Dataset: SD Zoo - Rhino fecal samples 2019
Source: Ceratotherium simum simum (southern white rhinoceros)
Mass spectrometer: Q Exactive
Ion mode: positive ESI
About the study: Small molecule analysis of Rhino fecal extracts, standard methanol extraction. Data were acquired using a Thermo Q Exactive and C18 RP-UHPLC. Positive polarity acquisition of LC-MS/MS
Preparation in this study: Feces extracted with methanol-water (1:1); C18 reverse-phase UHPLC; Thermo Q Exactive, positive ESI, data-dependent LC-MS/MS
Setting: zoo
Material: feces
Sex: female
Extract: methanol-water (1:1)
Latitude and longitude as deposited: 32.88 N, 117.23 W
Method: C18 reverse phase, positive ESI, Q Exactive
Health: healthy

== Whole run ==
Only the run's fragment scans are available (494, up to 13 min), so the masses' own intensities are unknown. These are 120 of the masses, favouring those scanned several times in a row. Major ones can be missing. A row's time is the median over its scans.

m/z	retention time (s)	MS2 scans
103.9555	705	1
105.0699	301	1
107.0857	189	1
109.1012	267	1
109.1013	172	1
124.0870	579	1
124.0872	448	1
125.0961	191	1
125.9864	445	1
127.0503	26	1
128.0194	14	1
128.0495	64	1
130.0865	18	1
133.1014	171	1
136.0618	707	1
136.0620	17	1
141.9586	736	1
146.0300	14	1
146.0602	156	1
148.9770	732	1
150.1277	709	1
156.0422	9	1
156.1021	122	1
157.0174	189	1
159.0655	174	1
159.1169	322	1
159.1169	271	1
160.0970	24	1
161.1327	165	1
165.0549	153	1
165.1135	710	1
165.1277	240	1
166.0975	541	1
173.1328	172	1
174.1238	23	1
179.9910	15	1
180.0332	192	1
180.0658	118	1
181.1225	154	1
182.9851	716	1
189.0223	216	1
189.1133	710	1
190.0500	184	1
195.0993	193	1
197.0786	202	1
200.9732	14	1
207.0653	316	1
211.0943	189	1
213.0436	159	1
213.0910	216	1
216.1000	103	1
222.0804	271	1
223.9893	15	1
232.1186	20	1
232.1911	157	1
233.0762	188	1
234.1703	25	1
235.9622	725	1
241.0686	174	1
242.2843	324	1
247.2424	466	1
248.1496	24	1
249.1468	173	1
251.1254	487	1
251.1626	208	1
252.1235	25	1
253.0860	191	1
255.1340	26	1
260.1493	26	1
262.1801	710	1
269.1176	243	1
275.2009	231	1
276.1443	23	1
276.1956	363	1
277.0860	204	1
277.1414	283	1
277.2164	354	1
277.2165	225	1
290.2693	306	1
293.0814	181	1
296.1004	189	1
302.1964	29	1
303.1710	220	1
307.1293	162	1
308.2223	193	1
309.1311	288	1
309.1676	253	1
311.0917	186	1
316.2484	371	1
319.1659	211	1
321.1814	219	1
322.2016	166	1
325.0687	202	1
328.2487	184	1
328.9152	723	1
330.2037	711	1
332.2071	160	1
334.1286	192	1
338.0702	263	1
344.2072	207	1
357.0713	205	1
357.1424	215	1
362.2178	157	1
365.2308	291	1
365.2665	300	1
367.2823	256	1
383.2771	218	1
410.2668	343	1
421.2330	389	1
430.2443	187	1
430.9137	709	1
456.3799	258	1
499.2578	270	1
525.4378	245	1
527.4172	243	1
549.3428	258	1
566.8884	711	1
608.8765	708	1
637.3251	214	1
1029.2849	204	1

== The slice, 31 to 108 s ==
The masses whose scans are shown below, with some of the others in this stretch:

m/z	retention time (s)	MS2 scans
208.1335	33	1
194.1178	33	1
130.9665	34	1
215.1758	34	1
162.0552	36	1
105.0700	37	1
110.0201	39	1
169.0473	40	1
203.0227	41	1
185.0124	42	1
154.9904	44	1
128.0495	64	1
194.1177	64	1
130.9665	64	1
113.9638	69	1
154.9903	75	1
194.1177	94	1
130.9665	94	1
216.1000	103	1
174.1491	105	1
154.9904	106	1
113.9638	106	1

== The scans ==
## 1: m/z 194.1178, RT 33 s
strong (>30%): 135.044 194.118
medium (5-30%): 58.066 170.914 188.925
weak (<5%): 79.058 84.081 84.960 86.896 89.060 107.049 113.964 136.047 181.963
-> [M]+ of C11H16NO2; best candidate, uncertain: (4-carboxyphenyl)methyl-trimethylazanium, C[N+](C)(C)Cc1ccc(C(=O)O)cc1. (p = 0.66).
Peak assignments: 194.118: C11H16NO2+ (precursor); 135.044: C8H7O2+; 58.066: C3H8N+
Chance of each structure for C11H16NO2 [M]+: (4-carboxyphenyl)methyl-trimethylazanium, C[N+](C)(C)Cc1ccc(C(=O)O)cc1 0.66; (3-carboxyphenyl)methyl-trimethylazanium, C[N+](C)(C)Cc1cccc(C(=O)O)c1 0.03; something else 0.31

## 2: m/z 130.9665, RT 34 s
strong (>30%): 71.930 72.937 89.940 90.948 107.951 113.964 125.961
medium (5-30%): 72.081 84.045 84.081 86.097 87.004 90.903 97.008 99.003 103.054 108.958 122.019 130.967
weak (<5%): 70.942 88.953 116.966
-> Probably not a sample metabolite as such: iron adduct ion, FeC2H5NO2+. (p = 0.97)

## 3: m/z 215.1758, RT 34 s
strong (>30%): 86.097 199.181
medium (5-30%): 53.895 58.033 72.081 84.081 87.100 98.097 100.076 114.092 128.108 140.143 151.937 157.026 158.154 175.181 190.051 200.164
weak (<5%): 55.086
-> Tentative composition C11H23N2O2+. (p = 0.86).
Peak assignments: 158.154: C9H20NO+; 140.143: C9H18N+; 128.108: C7H14NO+; 114.092: C6H12NO+; 100.076: C5H10NO+; 98.097: C6H12N+; 86.097: C5H12N+; 84.081: C5H10N+; 72.081: C4H10N+

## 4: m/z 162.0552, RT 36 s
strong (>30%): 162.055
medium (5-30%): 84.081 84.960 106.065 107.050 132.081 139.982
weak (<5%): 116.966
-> Tentative composition C9H8NO2+.

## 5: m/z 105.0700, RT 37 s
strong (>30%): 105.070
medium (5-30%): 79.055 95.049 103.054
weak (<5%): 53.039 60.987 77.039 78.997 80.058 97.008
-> Composition C8H9+; not identified further.

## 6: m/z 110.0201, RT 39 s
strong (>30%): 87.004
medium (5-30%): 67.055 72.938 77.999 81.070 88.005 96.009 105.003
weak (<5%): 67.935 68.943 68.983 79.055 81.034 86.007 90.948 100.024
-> Reads as inorganic or metal-containing ion. A better scan would help confirm this. (p = 0.89)

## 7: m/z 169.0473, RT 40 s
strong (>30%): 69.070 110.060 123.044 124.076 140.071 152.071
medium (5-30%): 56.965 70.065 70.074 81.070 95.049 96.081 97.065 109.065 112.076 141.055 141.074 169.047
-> Low-mass fragments fit 97.065 C6H9O+, 69.070 C5H9+.

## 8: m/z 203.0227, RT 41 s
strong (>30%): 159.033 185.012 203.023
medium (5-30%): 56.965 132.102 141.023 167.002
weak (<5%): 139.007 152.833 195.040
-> Probably not a sample metabolite as such: calcium adduct ion, CaC6H11O5+. (p = 0.80)

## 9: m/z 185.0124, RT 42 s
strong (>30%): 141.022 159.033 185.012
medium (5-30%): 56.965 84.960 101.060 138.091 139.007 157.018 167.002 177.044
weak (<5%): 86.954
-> Probably not a sample metabolite as such: calcium adduct ion, CaC6H9O4+. (p = 0.71)

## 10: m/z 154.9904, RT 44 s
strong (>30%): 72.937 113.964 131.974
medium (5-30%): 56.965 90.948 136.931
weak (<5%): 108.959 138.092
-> Reads as inorganic or metal-containing ion. (p = 0.80)

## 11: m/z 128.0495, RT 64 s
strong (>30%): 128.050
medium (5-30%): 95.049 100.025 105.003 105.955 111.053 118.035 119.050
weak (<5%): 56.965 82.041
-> Tentative composition C9H6N+. Another ion of the same compound would help confirm this.

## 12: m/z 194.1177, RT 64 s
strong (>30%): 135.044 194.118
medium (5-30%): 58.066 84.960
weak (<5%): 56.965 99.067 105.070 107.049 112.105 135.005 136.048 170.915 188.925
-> [M]+ of C11H16NO2; best candidate, uncertain: (4-carboxyphenyl)methyl-trimethylazanium, C[N+](C)(C)Cc1ccc(C(=O)O)cc1. (p = 0.56).
Peak assignments: 194.118: C11H16NO2+ (precursor); 135.044: C8H7O2+; 107.049: C7H7O+; 58.066: C3H8N+
Chance of each structure for C11H16NO2 [M]+: (4-carboxyphenyl)methyl-trimethylazanium, C[N+](C)(C)Cc1ccc(C(=O)O)cc1 0.56; (3-carboxyphenyl)methyl-trimethylazanium, C[N+](C)(C)Cc1cccc(C(=O)O)c1 0.06; something else 0.38

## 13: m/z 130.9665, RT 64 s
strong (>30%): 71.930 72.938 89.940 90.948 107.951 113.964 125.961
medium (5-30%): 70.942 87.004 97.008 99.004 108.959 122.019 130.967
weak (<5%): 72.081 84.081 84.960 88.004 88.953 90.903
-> Reads as inorganic or metal-containing ion. (p = 0.80)

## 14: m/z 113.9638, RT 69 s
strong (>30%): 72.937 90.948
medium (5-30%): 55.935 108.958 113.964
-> Reads as inorganic or metal-containing ion. (p = 0.80)

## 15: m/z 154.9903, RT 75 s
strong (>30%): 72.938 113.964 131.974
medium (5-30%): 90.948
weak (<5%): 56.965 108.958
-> Reads as inorganic or metal-containing ion. (p = 0.80)

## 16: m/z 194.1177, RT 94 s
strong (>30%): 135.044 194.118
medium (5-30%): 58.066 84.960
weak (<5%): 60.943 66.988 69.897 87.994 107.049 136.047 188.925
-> [M]+ of C11H16NO2; best candidate, uncertain: (4-carboxyphenyl)methyl-trimethylazanium, C[N+](C)(C)Cc1ccc(C(=O)O)cc1. (p = 0.57).
Peak assignments: 194.118: C11H16NO2+ (precursor); 135.044: C8H7O2+; 107.049: C7H7O+; 58.066: C3H8N+
Chance of each structure for C11H16NO2 [M]+: (4-carboxyphenyl)methyl-trimethylazanium, C[N+](C)(C)Cc1ccc(C(=O)O)cc1 0.57; (3-carboxyphenyl)methyl-trimethylazanium, C[N+](C)(C)Cc1cccc(C(=O)O)c1 0.06; something else 0.37

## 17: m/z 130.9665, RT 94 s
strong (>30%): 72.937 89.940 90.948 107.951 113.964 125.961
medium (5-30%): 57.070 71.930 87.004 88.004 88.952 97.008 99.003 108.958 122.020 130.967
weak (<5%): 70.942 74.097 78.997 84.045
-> Reads as inorganic or metal-containing ion. (p = 0.80)

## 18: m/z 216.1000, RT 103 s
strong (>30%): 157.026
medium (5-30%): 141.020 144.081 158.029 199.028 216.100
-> Tentative composition C11H15NNaO2+. (p = 0.68).
Peak assignments: 216.100: C11H15NNaO2+ (precursor); 157.026: C8H6NaO2+; 144.081: C10H10N+
Chance of each structure for C11H15NO2 [M+Na]+: 2-phenyl-2-(trimethylazaniumyl)acetate, C[N+](C)(C)C(C(=O)[O-])c1ccccc1 0.10; something else 0.90

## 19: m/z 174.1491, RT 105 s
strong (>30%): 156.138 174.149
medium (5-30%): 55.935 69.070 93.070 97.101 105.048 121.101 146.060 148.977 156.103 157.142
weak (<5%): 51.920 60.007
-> [M+H]+ of C9H19NO2; best candidate, uncertain: 9-aminononanoic acid, NCCCCCCCCC(=O)O. (p = 0.64).
Peak assignments: 174.149: C9H20NO2+ (precursor); 156.138: C9H18NO+; 121.101: C9H13+; 97.101: C7H13+; 93.070: C7H9+; 69.070: C5H9+
Chance of each structure for C9H19NO2 [M+H]+: 9-aminononanoic acid, NCCCCCCCCC(=O)O 0.64; something else 0.36

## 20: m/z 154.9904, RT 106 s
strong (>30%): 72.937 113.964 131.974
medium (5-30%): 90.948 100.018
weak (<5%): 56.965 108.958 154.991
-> Reads as inorganic or metal-containing ion. (p = 0.80)

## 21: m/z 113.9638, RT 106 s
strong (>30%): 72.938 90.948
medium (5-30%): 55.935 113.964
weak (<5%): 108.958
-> Reads as inorganic or metal-containing ion. (p = 0.80)

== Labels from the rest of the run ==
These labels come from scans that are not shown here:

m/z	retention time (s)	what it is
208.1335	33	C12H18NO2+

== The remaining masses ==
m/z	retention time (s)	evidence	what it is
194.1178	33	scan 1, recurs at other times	tentatively (4-carboxyphenyl)methyl-trimethylazanium, C11H16NO2 [M]+, usually a lab contaminant (perhaps background, or a peak's tail)
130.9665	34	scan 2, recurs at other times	probably an iron adduct ion (perhaps background, or a peak's tail)
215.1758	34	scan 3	tentatively C11H23N2O2+
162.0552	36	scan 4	tentatively C9H8NO2+
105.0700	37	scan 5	probably C8H9+
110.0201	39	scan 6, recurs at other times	probably an inorganic or metal-containing ion (perhaps background, or a peak's tail)
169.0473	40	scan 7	unlabelled
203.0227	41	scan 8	probably a calcium adduct ion
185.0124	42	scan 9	probably a calcium adduct ion
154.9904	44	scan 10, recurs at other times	probably an inorganic or metal-containing ion (perhaps background, or a peak's tail)
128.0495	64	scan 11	tentatively C9H6N+
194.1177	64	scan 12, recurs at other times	tentatively (4-carboxyphenyl)methyl-trimethylazanium, C11H16NO2 [M]+, usually a lab contaminant (perhaps background, or a peak's tail)
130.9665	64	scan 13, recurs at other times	probably an inorganic or metal-containing ion (perhaps background, or a peak's tail)
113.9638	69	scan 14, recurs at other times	probably an inorganic or metal-containing ion (perhaps background, or a peak's tail)
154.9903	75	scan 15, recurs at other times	probably an inorganic or metal-containing ion (perhaps background, or a peak's tail)
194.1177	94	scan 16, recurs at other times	tentatively (4-carboxyphenyl)methyl-trimethylazanium, C11H16NO2 [M]+, usually a lab contaminant (perhaps background, or a peak's tail)
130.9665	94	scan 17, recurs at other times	probably an inorganic or metal-containing ion (perhaps background, or a peak's tail)
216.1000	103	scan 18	tentatively C11H15NNaO2+
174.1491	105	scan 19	tentatively 9-aminononanoic acid, C9H19NO2 [M+H]+
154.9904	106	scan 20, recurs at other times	probably an inorganic or metal-containing ion (perhaps background, or a peak's tail)
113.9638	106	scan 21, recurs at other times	probably an inorganic or metal-containing ion (perhaps background, or a peak's tail)